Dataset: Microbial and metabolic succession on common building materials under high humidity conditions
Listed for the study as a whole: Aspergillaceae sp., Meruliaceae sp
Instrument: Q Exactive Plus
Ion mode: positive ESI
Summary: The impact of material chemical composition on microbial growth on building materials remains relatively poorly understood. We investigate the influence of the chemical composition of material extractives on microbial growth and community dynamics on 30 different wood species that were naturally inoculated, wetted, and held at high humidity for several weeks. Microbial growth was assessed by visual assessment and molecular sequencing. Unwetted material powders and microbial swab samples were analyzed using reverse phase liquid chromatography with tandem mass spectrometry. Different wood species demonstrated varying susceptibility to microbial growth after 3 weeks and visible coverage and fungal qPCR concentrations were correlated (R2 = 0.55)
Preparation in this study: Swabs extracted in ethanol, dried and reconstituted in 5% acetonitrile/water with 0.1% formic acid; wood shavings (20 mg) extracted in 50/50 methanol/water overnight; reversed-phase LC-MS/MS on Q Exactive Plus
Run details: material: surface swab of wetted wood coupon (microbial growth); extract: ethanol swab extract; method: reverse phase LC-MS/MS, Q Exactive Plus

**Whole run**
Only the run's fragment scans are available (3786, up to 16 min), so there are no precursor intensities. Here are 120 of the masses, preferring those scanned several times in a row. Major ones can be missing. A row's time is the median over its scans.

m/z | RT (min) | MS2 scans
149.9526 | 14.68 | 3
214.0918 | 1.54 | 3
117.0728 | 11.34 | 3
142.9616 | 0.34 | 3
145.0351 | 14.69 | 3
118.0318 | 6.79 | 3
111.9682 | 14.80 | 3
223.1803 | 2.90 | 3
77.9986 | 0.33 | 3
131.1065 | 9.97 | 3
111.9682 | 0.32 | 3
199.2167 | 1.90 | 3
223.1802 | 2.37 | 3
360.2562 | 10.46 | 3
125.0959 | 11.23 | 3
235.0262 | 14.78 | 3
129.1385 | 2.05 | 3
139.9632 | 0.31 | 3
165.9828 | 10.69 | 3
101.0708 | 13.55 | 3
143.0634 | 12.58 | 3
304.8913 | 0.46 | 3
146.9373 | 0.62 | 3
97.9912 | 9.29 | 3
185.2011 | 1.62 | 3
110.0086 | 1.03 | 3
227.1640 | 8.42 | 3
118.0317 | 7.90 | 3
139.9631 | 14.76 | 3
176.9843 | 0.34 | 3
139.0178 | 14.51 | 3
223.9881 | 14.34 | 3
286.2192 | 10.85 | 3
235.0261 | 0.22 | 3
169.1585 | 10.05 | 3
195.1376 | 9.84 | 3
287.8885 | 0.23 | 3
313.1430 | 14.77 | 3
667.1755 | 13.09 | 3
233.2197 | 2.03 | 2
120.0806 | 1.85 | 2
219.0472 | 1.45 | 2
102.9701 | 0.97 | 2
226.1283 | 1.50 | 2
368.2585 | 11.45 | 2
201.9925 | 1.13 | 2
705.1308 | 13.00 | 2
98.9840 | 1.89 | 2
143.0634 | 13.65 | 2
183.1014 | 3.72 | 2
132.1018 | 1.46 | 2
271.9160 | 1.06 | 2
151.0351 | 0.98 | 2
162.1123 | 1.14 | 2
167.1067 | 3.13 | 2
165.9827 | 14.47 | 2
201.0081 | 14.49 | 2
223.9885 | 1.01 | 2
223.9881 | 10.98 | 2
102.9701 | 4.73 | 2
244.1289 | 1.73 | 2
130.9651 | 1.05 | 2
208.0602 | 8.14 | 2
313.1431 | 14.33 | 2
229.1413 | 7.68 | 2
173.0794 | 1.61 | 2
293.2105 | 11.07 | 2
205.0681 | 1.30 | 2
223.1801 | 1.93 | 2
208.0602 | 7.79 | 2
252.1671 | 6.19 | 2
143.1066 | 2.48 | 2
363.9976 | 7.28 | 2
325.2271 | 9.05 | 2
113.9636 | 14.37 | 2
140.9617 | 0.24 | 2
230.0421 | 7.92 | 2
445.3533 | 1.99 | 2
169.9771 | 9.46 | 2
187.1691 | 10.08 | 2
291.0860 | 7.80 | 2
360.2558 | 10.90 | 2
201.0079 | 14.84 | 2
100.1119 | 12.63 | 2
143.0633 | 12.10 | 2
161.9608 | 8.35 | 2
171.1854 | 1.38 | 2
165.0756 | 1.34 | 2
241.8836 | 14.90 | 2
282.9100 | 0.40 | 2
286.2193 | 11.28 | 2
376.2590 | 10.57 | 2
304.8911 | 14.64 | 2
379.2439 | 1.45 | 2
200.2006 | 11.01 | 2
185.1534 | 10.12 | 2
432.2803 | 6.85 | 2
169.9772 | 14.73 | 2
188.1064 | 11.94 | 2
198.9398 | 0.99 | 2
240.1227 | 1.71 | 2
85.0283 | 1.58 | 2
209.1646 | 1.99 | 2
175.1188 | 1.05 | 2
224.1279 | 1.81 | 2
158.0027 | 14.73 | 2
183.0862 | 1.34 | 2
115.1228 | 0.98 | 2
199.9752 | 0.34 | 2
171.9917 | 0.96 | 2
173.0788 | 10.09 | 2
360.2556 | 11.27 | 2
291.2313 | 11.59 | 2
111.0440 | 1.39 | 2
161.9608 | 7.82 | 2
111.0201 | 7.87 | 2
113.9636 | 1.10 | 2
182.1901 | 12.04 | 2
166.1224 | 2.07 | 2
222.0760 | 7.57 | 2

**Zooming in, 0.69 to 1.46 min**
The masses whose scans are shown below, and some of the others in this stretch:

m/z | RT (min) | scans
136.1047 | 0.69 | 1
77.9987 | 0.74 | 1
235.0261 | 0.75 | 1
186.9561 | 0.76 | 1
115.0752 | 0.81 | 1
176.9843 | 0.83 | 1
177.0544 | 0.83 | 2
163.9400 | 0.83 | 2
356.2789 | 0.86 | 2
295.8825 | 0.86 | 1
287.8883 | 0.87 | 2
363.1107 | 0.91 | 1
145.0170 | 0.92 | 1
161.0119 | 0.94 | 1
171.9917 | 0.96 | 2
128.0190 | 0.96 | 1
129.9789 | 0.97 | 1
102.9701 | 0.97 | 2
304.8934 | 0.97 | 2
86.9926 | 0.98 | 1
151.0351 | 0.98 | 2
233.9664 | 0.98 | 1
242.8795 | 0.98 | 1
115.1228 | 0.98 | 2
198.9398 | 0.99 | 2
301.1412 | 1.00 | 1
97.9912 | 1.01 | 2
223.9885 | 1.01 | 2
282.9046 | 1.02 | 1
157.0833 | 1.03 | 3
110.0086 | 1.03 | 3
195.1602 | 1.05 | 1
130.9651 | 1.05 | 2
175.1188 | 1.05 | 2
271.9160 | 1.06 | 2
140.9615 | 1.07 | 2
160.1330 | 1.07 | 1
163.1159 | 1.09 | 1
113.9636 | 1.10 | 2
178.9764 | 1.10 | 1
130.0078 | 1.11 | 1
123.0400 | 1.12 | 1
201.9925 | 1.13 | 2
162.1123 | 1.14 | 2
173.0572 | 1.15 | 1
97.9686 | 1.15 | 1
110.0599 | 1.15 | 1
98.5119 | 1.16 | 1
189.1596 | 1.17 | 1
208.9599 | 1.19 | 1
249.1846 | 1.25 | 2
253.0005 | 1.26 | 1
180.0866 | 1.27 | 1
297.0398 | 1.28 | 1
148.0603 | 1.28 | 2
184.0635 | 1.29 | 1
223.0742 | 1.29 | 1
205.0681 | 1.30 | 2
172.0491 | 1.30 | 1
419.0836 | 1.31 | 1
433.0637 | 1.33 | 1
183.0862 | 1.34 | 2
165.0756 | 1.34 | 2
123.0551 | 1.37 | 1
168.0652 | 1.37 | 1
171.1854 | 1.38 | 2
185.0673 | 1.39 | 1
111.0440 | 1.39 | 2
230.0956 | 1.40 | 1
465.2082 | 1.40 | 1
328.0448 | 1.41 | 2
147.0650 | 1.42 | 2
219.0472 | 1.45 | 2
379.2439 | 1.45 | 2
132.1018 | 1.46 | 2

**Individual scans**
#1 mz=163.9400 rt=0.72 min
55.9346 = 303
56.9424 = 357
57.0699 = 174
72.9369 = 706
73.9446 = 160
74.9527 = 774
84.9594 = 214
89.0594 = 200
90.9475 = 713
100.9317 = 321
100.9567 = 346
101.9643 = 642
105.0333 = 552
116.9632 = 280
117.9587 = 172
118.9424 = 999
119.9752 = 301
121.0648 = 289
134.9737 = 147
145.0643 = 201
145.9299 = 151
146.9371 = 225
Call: Likely inorganic or metal-containing ion.

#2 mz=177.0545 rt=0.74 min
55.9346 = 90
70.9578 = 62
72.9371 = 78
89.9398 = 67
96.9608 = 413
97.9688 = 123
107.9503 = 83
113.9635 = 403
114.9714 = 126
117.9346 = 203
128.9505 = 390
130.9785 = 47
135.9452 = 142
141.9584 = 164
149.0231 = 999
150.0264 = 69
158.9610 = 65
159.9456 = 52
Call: [M+H-H2O]+ of C10H10O4; best candidate, uncertain: Monoethyl phthalate, CCOC(=O)c1ccccc1C(=O)O. Much of the strong signal is not assigned to this ion.

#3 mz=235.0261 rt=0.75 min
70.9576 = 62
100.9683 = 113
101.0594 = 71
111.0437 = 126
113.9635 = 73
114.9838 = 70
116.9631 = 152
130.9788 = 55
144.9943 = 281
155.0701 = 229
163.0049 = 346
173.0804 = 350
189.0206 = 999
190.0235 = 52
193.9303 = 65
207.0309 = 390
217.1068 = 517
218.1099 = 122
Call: Probably not a sample metabolite as such: iron adduct ion, FeC7H15O5+. This scan alone may not settle the call.

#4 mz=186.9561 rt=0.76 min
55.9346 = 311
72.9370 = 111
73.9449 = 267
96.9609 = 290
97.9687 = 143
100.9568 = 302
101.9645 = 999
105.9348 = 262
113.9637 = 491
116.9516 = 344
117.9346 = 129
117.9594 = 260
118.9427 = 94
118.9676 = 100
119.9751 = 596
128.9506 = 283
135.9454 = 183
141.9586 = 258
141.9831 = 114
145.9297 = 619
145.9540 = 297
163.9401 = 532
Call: Likely inorganic or metal-containing ion.

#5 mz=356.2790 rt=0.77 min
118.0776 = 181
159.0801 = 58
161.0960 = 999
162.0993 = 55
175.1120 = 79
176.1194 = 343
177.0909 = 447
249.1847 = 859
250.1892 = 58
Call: [M+NH4]+ of C20H34O4; best candidate, uncertain: 1,4-bis(2-tert-butylperoxypropan-2-yl)benzene, CC(C)(C)OOC(C)(C)c1ccc(C(C)(C)OOC(C)(C)C)cc1.
Fragment ions: 118.0776 C9H10+•; 159.0801 C11H11O+; 161.0960 C11H13O+; 175.1120 C12H15O+; 176.1194 C12H16O+•; 177.0909 C11H13O2+
Structure candidates for C20H34O4 [M+NH4]+, most likely first: 1,4-bis(2-tert-butylperoxypropan-2-yl)benzene, CC(C)(C)OOC(C)(C)c1ccc(C(C)(C)OOC(C)(C)C)cc1, p=0.57; other, p=0.43

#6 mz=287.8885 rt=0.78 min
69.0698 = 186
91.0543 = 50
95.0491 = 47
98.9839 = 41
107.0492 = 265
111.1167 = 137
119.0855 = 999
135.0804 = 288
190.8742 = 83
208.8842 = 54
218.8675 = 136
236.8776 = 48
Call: Likely inorganic or metal-containing ion. This scan alone may not settle the call.

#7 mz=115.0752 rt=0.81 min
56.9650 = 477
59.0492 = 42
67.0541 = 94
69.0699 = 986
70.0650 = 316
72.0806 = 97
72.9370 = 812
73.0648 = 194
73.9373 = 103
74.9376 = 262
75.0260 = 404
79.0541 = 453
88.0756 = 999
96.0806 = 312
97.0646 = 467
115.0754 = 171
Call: Losses from the precursor: H2O to 97.0646, 2 H2O to 79.0541, C2H2O to 73.0648, CH2O2 to 69.0699. Fragments with one fitting formula: 97.0646 C6H9O+, 73.0648 C4H9O+, 70.0650 C4H8N+, 69.0699 C5H9+, 67.0541 C5H7+.

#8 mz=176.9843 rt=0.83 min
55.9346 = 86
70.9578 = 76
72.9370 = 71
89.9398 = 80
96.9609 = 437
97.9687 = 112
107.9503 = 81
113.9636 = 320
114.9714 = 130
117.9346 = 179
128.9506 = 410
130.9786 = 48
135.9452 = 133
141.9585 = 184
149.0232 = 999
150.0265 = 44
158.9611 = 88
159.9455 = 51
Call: Likely inorganic or metal-containing ion.

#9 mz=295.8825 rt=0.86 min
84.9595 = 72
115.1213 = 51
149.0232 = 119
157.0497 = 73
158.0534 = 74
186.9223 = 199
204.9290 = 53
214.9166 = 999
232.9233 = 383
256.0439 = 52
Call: Likely inorganic or metal-containing ion.

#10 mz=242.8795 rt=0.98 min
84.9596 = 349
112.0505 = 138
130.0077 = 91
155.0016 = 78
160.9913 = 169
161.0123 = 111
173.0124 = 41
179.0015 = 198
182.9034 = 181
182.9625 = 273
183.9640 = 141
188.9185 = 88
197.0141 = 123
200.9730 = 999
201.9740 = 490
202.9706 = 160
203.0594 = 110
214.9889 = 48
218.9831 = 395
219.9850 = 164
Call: Likely inorganic or metal-containing ion.

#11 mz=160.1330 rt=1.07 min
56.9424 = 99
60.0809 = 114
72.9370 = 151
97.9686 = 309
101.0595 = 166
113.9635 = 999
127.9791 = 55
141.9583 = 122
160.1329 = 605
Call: Best ion formula, uncertain: C8H18NO2+. Much of the strong signal is not assigned to this ion.

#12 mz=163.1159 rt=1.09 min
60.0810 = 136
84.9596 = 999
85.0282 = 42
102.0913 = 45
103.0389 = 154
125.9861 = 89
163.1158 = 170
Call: Composition C7H16NO3+; not identified further. What was isolated is the M+1 isotope of that ion.

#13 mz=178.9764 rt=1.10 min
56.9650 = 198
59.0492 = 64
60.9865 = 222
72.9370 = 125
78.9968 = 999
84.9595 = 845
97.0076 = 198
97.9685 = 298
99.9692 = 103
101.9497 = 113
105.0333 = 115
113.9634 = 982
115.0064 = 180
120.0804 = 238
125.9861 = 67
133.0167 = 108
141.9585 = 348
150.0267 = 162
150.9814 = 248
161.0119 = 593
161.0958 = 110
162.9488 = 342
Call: Losses from the precursor: CO to 150.9814.

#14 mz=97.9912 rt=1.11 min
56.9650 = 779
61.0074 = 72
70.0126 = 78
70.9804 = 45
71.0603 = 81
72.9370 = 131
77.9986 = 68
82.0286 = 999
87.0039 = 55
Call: No confident match or formula.

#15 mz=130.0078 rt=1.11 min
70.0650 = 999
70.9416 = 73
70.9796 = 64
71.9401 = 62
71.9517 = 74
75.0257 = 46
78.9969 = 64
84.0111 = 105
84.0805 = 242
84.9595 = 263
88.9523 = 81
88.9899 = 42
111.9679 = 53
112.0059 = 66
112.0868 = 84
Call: No annotation.

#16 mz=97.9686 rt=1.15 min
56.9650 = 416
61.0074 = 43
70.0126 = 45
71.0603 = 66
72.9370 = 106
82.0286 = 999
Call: Not annotated.

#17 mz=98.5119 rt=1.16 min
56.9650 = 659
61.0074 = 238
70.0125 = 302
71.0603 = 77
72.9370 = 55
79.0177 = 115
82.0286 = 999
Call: No annotation.

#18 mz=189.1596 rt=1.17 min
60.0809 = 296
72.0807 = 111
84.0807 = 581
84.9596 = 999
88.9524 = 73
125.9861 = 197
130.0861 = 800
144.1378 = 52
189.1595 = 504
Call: Composition C9H21N2O2+; not identified further. Class: Carboxylic acids and derivatives.
Fragment ions: 60.0809 C3H10N+; 72.0807 C4H10N+; 84.0807 C5H10N+; 130.0861 C6H12NO2+ loss of C3H9N; 144.1378 C8H18NO+ loss of CH3NO; 189.1595 precursor

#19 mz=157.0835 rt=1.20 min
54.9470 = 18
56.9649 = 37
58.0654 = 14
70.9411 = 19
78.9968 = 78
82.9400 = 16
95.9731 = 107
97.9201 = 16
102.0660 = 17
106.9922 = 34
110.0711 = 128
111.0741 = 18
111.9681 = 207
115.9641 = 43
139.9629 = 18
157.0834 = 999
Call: Best ion formula, uncertain: C6H14NaO3+. This scan alone may not settle the call.

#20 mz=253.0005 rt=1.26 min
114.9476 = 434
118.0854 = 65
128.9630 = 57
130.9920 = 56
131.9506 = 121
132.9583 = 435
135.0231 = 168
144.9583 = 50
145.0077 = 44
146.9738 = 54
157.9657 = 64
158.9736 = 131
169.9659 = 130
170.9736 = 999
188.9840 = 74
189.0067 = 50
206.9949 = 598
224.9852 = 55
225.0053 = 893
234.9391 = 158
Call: Losses from the precursor: CO to 225.0053, CH2O2 to 206.9949.

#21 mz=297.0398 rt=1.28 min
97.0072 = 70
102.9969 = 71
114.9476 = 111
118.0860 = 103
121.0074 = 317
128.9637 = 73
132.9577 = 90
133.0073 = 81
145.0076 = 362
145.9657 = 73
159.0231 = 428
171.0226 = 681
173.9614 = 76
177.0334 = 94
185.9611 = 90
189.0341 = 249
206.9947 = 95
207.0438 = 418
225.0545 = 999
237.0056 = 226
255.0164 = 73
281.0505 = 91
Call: Best ion formula, uncertain: C16H9O6+.
Fragment ions: 225.0545 C14H9O3+ loss of C2O3

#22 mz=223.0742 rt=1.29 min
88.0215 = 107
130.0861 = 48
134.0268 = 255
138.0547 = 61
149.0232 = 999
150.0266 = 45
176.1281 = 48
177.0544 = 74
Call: Best ion formula, uncertain: C7H15N2O4S+. This spectrum alone may not be enough to confirm it. Much of the strong signal is not assigned to this ion.

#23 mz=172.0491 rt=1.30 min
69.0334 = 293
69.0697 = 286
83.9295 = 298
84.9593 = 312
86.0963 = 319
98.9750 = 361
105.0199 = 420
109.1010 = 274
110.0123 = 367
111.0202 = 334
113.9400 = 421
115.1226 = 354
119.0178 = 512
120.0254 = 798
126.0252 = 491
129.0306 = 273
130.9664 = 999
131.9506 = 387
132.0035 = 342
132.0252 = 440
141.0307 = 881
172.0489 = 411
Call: Fragments with one fitting formula: 69.0334 C4H5O+.

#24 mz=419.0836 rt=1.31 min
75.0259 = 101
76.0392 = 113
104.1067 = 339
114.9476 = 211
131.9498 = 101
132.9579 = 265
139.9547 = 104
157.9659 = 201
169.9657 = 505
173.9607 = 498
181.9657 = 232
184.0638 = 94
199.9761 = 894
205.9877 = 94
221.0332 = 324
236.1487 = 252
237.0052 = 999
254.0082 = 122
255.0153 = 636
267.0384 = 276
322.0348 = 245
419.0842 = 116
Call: Probably not a sample metabolite as such: iron adduct ion, FeC12H27O12+.

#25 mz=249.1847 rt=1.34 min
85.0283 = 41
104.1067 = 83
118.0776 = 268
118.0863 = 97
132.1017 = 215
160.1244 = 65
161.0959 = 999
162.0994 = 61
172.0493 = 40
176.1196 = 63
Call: Ion C16H25O2+, likely [M+H]+ of C16H24O2; structure open.
Fragment ions: 85.0283 C4H5O2+; 118.0776 C9H10+•; 161.0959 C11H13O+ loss of C5H12O

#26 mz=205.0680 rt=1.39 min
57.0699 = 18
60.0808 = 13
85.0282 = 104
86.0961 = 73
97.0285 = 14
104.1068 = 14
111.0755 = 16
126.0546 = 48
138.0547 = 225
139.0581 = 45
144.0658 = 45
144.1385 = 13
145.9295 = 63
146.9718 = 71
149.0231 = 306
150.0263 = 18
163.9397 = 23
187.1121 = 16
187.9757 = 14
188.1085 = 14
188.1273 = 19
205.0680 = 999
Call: Fragments with one fitting formula: 138.0547 C7H8NO2+, 126.0546 C6H8NO2+.

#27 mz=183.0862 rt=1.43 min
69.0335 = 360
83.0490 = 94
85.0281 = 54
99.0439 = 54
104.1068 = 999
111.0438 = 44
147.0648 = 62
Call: Likely Mannitol, OCC(O)C(O)C(O)C(O)CO or a close isomer (C6H14O6, [M+H]+). Much of the strong signal is not assigned to this ion.

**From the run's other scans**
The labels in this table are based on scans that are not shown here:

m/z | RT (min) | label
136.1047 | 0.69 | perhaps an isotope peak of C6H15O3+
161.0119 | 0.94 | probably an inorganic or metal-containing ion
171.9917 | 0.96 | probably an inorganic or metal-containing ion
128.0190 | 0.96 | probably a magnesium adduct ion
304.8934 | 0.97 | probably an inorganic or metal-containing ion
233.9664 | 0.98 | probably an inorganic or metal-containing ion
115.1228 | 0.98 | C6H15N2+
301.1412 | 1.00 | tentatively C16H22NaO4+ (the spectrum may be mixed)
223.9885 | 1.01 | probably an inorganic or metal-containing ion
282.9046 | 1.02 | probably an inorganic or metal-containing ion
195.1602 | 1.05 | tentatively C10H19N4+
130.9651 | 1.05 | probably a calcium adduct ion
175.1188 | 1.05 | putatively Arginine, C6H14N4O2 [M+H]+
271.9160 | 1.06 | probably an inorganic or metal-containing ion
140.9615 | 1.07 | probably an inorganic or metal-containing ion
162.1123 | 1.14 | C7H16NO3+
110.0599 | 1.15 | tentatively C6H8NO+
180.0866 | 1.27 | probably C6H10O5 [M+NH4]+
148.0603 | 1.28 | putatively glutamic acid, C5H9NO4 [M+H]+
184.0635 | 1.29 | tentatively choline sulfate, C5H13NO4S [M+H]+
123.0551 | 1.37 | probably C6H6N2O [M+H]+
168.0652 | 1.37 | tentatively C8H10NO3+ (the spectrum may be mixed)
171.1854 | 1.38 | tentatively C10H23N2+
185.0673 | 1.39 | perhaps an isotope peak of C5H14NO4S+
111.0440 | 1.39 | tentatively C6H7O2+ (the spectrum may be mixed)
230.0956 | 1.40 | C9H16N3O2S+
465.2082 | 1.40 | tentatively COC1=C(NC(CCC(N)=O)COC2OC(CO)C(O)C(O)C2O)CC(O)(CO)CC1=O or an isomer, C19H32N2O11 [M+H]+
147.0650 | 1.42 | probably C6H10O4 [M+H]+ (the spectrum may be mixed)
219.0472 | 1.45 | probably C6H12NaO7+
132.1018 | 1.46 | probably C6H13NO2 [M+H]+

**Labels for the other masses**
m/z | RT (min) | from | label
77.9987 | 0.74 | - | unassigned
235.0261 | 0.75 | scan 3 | probably an iron adduct ion
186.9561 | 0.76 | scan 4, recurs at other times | probably an inorganic or metal-containing ion (perhaps background, or a peak's tail)
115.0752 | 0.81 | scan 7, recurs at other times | unassigned (perhaps background, or a peak's tail)
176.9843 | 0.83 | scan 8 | probably an inorganic or metal-containing ion
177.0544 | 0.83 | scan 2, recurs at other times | tentatively Monoethyl phthalate, C10H10O4 [M+H-H2O]+ (the spectrum may be mixed), usually a lab contaminant (perhaps background, or a peak's tail)
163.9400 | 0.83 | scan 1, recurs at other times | probably an inorganic or metal-containing ion (perhaps background, or a peak's tail)
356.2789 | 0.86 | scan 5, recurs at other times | tentatively 1,4-bis(2-tert-butylperoxypropan-2-yl)benzene, C20H34O4 [M+NH4]+, usually a lab contaminant (perhaps background, or a peak's tail)
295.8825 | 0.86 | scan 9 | probably an inorganic or metal-containing ion
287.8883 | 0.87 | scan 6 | probably an inorganic or metal-containing ion
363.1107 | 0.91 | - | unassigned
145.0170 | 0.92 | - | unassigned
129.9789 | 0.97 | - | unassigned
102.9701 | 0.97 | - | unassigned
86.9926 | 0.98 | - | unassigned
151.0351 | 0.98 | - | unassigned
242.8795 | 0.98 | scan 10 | probably an inorganic or metal-containing ion
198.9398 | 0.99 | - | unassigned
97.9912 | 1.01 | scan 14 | unassigned
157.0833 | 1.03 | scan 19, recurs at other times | tentatively C6H14NaO3+ (perhaps background, or a peak's tail)
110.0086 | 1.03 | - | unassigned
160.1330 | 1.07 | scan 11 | tentatively C8H18NO2+ (the spectrum may be mixed)
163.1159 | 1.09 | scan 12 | perhaps an isotope peak of C7H16NO3+
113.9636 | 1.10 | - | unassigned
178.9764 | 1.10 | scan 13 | unassigned
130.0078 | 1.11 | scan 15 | unassigned
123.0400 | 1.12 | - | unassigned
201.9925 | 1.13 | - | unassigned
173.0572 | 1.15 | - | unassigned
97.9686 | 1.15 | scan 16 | unassigned
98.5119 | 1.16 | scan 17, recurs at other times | unassigned (perhaps background, or a peak's tail)
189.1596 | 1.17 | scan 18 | C9H21N2O2+
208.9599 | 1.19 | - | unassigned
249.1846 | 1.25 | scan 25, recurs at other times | probably C16H24O2 [M+H]+ (perhaps background, or a peak's tail)
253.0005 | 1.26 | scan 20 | unassigned
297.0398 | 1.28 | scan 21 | tentatively C16H9O6+
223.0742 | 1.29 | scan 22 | tentatively C7H15N2O4S+ (the spectrum may be mixed)
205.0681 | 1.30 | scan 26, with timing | probably [M+Na]+ of the molecule that gives 183.0862 (likely Mannitol or an isomer)
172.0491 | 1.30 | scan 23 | unassigned
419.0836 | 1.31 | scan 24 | probably an iron adduct ion
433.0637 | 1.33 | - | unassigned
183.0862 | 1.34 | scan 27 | likely Mannitol or an isomer, C6H14O6 [M+H]+ (the spectrum may be mixed)
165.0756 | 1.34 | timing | probably [M+H-H2O]+ of the molecule that gives 183.0862 (likely Mannitol or an isomer)
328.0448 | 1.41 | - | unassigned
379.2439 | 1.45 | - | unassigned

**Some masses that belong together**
- At 1.34 min, 3 masses probably come from one molecule, likely Mannitol or an isomer (C6H14O6): 183.0862 [M+H]+, 205.0681 [M+Na]+ and 165.0756 [M+H-H2O]+.